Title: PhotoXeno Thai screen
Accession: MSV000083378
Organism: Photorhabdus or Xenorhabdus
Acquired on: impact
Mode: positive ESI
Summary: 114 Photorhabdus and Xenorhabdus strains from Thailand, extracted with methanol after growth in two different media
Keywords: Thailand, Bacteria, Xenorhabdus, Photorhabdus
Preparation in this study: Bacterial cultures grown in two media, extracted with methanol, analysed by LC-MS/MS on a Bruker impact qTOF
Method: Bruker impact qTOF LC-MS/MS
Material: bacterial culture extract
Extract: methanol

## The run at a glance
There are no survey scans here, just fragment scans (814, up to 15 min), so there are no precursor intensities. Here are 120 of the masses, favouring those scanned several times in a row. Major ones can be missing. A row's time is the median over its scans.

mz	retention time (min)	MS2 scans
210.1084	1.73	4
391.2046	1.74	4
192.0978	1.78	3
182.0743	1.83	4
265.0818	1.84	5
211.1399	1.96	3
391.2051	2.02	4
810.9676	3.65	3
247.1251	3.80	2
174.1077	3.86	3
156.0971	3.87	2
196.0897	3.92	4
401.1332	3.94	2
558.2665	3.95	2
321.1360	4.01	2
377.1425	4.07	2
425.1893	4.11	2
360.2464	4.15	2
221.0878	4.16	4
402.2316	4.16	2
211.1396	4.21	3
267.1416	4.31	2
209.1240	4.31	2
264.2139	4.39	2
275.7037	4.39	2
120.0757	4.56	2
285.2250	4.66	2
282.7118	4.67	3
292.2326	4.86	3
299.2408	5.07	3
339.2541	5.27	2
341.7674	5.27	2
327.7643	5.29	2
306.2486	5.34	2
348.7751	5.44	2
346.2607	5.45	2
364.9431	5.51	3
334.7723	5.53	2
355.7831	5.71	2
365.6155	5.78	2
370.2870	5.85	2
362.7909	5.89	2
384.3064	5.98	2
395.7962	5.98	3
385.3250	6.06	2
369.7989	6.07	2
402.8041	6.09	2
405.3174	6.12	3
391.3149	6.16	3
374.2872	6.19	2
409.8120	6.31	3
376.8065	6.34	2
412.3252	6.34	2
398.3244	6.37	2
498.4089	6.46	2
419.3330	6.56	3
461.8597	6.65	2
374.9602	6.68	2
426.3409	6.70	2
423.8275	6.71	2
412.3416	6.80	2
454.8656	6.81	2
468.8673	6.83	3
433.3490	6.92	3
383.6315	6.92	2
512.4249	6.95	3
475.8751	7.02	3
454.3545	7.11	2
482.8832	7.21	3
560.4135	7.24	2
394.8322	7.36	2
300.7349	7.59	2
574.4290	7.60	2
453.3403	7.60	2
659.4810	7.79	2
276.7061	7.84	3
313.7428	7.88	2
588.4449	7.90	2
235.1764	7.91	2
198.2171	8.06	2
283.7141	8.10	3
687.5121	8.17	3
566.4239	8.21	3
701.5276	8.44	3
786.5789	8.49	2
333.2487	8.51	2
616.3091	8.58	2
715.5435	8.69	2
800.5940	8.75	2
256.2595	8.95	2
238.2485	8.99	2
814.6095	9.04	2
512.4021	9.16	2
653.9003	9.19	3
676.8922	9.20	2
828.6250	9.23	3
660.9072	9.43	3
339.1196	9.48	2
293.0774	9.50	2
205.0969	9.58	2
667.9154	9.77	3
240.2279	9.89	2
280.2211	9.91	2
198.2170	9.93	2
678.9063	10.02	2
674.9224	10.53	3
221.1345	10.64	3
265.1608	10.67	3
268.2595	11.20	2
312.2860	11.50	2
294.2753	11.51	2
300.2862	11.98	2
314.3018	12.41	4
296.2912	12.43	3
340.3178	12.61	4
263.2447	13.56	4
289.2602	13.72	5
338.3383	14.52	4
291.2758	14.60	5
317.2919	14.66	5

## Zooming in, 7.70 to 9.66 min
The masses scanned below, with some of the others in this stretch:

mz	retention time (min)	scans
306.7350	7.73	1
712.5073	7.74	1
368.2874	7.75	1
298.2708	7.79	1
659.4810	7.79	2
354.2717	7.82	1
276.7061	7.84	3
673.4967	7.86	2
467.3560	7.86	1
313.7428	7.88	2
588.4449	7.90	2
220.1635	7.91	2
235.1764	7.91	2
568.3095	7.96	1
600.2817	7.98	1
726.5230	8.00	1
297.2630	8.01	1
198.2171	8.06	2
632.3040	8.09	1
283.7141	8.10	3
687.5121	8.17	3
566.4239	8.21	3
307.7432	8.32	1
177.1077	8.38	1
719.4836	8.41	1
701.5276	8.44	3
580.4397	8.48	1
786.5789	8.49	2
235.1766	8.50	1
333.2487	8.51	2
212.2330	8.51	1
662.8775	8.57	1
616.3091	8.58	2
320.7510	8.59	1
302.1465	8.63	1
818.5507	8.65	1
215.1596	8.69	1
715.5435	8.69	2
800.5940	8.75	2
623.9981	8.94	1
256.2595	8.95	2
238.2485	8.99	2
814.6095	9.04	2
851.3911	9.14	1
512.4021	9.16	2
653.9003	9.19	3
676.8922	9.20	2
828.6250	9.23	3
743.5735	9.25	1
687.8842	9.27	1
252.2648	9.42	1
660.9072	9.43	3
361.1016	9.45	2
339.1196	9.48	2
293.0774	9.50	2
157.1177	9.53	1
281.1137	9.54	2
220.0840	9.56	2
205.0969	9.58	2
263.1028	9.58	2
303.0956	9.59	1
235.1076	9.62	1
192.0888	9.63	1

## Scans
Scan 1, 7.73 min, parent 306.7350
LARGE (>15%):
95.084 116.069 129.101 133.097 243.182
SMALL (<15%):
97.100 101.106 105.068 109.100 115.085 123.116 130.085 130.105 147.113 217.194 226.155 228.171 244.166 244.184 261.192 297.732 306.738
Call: By mass alone: 101.106 C5H13N2+. No formula scored well. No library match.

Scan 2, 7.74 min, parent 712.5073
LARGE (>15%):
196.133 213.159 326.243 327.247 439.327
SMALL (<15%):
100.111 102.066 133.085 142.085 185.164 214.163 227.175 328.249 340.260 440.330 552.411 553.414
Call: [M+H]+ of C39H65N7O5; a weak lead is Rhabdopeptide J, CNC(C(=O)NC(C(=O)N(C)C(C(=O)N(C)C(C(=O)N(C)C(C(=O)NCCc1c[nH]c2ccccc12)C(C)C)C(C)C)C(C)C)C(C)C)C(C)C or something close to it. Confidence 0.51. Likely class: Carboxylic acids and derivatives.
Fragment ions:
142.085: C7H12NO2+
185.164: C10H21N2O+
196.133: C11H18NO2+
213.159: C11H21N2O2+
Chance of each structure for C39H65N7O5 [M+H]+:
Rhabdopeptide J, CNC(C(=O)NC(C(=O)N(C)C(C(=O)N(C)C(C(=O)N(C)C(C(=O)NCCc1c[nH]c2ccccc12)C(C)C)C(C)C)C(C)C)C(C)C)C(C)C (37%)
CC(C)C(N)C(=O)N(C)C(C(=O)N(C)C(C(=O)N(C)C(C(=O)N(C)C(C(=O)NCCc1c[nH]c2ccccc12)C(C)C)C(C)C)C(C)C)C(C)C (in silico) (3%)
none of these (60%)

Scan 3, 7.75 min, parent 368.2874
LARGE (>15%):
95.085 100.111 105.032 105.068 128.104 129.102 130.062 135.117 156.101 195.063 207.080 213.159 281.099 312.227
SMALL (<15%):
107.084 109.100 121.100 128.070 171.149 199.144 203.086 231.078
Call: Neutral losses: C4H8 to 312.227. By mass alone: 135.117 C10H15+, 100.111 C6H14N+. No formula scored well. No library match.

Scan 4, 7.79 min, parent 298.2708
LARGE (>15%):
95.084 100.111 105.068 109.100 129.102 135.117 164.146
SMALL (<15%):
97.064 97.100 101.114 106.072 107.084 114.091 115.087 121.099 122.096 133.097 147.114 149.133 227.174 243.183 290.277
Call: Tentative composition C18H36NO2+. Confidence 0.63.
Fragment ions:
95.084: C7H11+
97.064: C6H9O+
97.100: C7H13+
100.111: C6H14N+
105.068: C8H9+
107.084: C8H11+
109.100: C8H13+
114.091: C6H12NO+
121.099: C9H13+
122.096: C8H12N+
135.117: C10H15+
149.133: C11H17+

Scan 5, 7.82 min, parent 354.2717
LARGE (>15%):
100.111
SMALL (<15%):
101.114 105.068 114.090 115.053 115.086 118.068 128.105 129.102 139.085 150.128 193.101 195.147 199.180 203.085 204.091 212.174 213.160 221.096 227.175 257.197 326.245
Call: Tentative composition C19H36N3O3+. May be an in-source fragment. Confidence 0.76.
Fragment ions:
100.111: C6H14N+
105.068: C8H9+
114.090: C6H12NO+
115.053: C9H7+
115.086: C5H11N2O+
128.105: C7H14NO+
139.085: C7H11N2O+
193.101: C15H13+
195.147: C11H19N2O+
199.180: C11H23N2O+
212.174: C11H22N3O+
227.175: C12H23N2O2+

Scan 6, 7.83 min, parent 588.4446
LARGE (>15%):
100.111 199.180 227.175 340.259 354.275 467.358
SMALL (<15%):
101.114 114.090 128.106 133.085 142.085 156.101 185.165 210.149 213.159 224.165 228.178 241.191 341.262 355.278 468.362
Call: [M+H]+ of C33H57N5O4; a weak lead is CNC(C(=O)N(C)C(CC(C)C)C(=O)N(C)C(C(=O)N(C)C(C(=O)NCCc1ccccc1)C(C)C)C(C)C)C(C)C or something close to it. Confidence 0.51. Likely class: Carboxylic acids and derivatives.
Fragment ions:
100.111: C6H14N+
142.085: C7H12NO2+
199.180: C11H23N2O+
210.149: C12H20NO2+
213.159: C11H21N2O2+
227.175: C12H23N2O2+

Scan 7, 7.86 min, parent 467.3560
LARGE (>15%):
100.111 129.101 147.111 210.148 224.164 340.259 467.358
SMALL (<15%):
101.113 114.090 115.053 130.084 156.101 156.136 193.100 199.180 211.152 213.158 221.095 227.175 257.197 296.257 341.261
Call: Tentative composition C25H47N4O4+. Confidence 0.65.
Fragment ions:
100.111: C6H14N+
114.090: C6H12NO+
115.053: C9H7+
130.084: C6H12NO2+
147.111: C6H15N2O2+
156.101: C8H14NO2+
156.136: C9H18NO+
193.100: C15H13+
199.180: C11H23N2O+
210.148: C12H20NO2+
213.158: C11H21N2O2+
221.095: C16H13O+
224.164: C13H22NO2+
227.175: C12H23N2O2+
257.197: C12H25N4O2+
296.257: C18H34NO2+
467.358: C25H47N4O4+ precursor

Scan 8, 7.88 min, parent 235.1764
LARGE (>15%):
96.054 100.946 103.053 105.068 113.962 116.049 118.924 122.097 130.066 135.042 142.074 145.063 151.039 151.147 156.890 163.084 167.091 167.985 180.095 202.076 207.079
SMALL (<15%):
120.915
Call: No formula scored well. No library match.

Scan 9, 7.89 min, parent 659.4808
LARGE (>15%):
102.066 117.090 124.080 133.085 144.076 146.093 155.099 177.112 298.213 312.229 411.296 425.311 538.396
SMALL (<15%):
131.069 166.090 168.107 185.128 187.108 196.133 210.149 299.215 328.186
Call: C36H63N6O5+; most likely C36H62N6O5 as [M+H]+. No structure assigned. Confidence 0.85. Likely class: Carboxylic acids and derivatives. This scan alone may not settle the call.
Fragment ions:
102.066: C3H8N3O+
117.090: C6H13O2+
131.069: C6H11O3+
144.076: C5H10N3O2+
185.128: C9H17N2O2+
196.133: C11H18NO2+
210.149: C12H20NO2+

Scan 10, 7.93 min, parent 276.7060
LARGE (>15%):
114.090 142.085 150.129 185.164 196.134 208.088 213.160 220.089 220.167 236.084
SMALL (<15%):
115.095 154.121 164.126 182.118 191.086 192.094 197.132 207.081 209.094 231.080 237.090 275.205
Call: No formula scored well. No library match.

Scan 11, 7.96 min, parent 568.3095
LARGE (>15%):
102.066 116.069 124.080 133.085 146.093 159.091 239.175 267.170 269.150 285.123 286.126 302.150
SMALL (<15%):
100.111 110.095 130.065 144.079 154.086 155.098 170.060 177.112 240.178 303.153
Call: By mass alone: 116.069 C5H10NO2+, 100.111 C6H14N+. No formula scored well. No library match.

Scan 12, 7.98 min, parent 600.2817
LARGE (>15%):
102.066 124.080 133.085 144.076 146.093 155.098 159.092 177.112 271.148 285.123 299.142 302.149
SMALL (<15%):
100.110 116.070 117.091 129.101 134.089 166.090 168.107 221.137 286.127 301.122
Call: By mass alone: 116.070 C5H10NO2+, 100.110 C6H14N+. No formula scored well. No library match.

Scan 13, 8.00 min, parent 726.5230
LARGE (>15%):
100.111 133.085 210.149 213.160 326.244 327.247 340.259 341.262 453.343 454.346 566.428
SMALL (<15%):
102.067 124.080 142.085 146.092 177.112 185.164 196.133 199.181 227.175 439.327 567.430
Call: C40H68N7O5+; most likely C40H67N7O5 as [M+H]+. No structure assigned. Confidence 0.74.
Fragment ions:
100.111: C6H14N+
102.067: C3H8N3O+
142.085: C7H12NO2+
146.092: C5H12N3O2+
185.164: C10H21N2O+
196.133: C11H18NO2+
199.181: C11H23N2O+
210.149: C12H20NO2+
213.160: C11H21N2O2+

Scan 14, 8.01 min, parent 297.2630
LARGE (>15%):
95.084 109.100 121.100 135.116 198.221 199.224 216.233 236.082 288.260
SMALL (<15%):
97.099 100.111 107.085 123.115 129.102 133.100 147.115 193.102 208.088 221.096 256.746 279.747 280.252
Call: By mass alone: 100.111 C6H14N+, 97.099 C7H13+. Candidate ion formulas, none certain: C16H33N4O+, score 0.13. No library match.

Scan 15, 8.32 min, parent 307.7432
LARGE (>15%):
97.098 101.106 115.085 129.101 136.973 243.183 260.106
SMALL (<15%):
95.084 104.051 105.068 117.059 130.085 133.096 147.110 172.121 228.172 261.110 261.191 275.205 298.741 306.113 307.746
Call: By mass alone: 101.106 C5H13N2+. No formula scored well. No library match.

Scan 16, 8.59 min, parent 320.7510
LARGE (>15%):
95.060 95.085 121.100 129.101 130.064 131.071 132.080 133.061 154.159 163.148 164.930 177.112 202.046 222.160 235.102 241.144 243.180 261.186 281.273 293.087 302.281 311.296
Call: No formula scored well. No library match.

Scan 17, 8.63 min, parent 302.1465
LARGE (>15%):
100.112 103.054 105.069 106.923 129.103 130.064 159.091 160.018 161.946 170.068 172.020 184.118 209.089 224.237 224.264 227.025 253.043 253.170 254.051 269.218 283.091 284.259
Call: By mass alone: 100.112 C6H14N+. No formula scored well. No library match.

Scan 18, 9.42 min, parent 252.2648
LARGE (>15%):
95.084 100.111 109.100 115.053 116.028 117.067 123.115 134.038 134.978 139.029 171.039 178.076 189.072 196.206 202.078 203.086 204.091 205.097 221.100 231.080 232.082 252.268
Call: By mass alone: 100.111 C6H14N+. No formula scored well. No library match.

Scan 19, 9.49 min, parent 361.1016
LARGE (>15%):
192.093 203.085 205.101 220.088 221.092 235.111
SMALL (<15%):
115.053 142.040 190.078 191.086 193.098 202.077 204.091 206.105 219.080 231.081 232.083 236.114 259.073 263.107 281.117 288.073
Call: C20H18NaO5+; most likely C20H18O5 as [M+Na]+. No structure assigned. Another ion of the same compound would help confirm this. Confidence 0.86.
Fragment ions:
191.086: C15H11+
203.085: C16H11+
205.101: C16H13+
219.080: C16H11O+
231.081: C17H11O+
235.111: C17H15O+
263.107: C18H15O2+

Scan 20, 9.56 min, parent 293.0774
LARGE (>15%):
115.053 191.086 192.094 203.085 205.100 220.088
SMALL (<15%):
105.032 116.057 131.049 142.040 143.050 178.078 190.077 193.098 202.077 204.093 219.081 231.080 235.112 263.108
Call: C18H13O4+; most likely C18H12O4 as [M+H]+. No structure assigned. This scan alone may not settle the call. Confidence 0.83.
Fragment ions:
105.032: C7H5O+
115.053: C9H7+
191.086: C15H11+
203.085: C16H11+
205.100: C16H13+
219.081: C16H11O+
231.080: C17H11O+
Chance of each structure for C18H12O4 [M+H]+:
O=C1OC(=O)C2C1C1OC2(c2ccccc2)c2ccccc21 (13%)
Ralfuranone I, O=C(O)C1=C(c2ccccc2)C(=Cc2ccccc2)C(=O)O1 (11%)
3,6-diphenylcyclohexane-1,2,4,5-tetrone, O=C1C(=O)C(c2ccccc2)C(=O)C(=O)C1c1ccccc1 (3%)
none of these (73%)

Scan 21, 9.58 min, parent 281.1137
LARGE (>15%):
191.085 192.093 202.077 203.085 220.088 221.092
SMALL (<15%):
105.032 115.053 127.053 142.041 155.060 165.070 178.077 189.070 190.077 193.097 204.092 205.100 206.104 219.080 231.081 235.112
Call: [M+H]+ of C18H16O3, probably xenofuranone, COC1=C(c2ccccc2)C(Cc2ccccc2)OC1=O. Confidence 0.75. Likely class: Dihydrofurans. This scan alone may not settle the call.
Fragment ions:
105.032: C7H5O+
115.053: C9H7+
191.085: C15H11+
203.085: C16H11+
205.100: C16H13+
219.080: C16H11O+
235.112: C17H15O+
Chance of each structure for C18H16O3 [M+H]+:
xenofuranone, COC1=C(c2ccccc2)C(Cc2ccccc2)OC1=O (75%)
2-methoxy-5,5-diphenylpenta-2,4-dienoic acid, COC(=CC=C(c1ccccc1)c1ccccc1)C(=O)O (3%)
none of these (22%)

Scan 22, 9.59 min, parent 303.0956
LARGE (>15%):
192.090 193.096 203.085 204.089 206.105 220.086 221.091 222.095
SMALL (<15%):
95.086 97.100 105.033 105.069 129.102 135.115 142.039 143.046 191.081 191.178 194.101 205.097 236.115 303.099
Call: Comes out with scan 21, and together they fit one molecule, C18H16O3, as [M+H]+ there and [M+Na]+ here. Going by this scan only: By mass alone: 97.100 C7H13+, 95.086 C7H11+. No formula scored well. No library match.

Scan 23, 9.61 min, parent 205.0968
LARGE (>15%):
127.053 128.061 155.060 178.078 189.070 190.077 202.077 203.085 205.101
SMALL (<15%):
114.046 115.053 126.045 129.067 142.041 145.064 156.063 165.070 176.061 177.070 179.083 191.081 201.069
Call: Tentative composition C16H13+.

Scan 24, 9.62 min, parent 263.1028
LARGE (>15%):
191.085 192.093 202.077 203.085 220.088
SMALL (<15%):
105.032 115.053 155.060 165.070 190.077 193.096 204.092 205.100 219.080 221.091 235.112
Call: Elutes with scan 21, and together they fit one molecule, C18H16O3, as [M+H]+ there and [M+H-H2O]+ here. From this scan alone: Candidate ion formulas, none certain: C18H15O2+, score 0.29; C16H16NaO2+, score 0.09. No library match.

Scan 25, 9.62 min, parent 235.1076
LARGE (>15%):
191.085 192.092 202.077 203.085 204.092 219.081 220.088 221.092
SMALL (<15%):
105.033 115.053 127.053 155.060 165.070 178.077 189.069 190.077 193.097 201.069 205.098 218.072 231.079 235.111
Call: Ion formula C17H15O+; adduct and structure open. This scan alone may not settle the call. Confidence 0.96.
Fragment ions:
105.033: C7H5O+
115.053: C9H7+
127.053: C10H7+
165.070: C13H9+
189.069: C15H9+
191.085: C15H11+
201.069: C16H9+
203.085: C16H11+
219.081: C16H11O+
235.111: C17H15O+ precursor

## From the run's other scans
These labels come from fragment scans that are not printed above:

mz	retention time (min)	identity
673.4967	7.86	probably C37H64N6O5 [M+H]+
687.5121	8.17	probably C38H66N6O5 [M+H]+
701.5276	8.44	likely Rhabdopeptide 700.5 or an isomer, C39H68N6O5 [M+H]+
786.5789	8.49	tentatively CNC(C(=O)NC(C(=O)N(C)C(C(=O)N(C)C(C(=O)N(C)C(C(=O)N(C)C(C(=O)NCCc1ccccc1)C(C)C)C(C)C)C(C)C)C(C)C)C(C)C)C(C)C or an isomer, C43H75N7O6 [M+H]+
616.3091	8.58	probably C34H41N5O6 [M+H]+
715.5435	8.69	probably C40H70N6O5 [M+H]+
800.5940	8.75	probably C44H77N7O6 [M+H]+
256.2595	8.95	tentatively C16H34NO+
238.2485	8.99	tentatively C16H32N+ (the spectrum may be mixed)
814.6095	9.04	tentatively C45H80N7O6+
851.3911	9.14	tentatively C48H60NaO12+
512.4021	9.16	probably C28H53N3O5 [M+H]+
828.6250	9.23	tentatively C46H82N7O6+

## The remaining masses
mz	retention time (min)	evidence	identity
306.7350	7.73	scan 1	no label
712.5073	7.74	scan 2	tentatively Rhabdopeptide J or an isomer, C39H65N7O5 [M+H]+
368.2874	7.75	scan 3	no label
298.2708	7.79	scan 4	tentatively C18H36NO2+
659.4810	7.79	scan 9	probably C36H62N6O5 [M+H]+
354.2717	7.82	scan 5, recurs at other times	tentatively C19H36N3O3+ (perhaps background, or a peak's tail)
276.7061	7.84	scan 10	no label
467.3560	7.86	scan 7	tentatively C25H47N4O4+
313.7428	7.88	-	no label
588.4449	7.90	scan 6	tentatively CNC(C(=O)N(C)C(CC(C)C)C(=O)N(C)C(C(=O)N(C)C(C(=O)NCCc1ccccc1)C(C)C)C(C)C)C(C)C or an isomer, C33H57N5O4 [M+H]+
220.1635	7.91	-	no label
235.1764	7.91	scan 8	no label
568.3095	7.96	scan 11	no label
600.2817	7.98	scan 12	no label
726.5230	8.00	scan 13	probably C40H67N7O5 [M+H]+
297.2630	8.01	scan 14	no label
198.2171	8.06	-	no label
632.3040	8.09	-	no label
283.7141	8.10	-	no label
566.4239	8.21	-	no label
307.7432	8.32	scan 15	no label
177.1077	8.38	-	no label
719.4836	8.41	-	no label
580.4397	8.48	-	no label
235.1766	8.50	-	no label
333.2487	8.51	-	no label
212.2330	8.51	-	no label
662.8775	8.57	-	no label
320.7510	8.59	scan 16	no label
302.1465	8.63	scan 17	no label
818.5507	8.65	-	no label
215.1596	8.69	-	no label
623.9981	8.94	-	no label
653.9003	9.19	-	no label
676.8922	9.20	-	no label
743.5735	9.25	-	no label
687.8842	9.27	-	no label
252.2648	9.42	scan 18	no label
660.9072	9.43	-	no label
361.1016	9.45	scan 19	probably C20H18O5 [M+Na]+
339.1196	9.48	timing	probably [M+H]+ of the molecule that gives 361.1016 (C20H18O5)
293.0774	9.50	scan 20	probably C18H12O4 [M+H]+
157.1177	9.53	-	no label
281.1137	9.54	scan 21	likely xenofuranone, C18H16O3 [M+H]+
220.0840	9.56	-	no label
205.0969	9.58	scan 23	tentatively C16H13+
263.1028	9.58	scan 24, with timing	probably [M+H-H2O]+ of the molecule that gives 281.1137 (likely xenofuranone)
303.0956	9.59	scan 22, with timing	probably [M+Na]+ of the molecule that gives 281.1137 (likely xenofuranone)
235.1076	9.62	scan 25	probably C17H15O+
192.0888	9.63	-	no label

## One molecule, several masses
- At 9.45 min, 2 masses probably come from one molecule, C20H18O5: 361.1016 [M+Na]+ and 339.1196 [M+H]+.
- At 9.54 min, 3 masses probably come from one molecule, likely xenofuranone (C18H16O3): 281.1137 [M+H]+, 303.0956 [M+Na]+ and 263.1028 [M+H-H2O]+.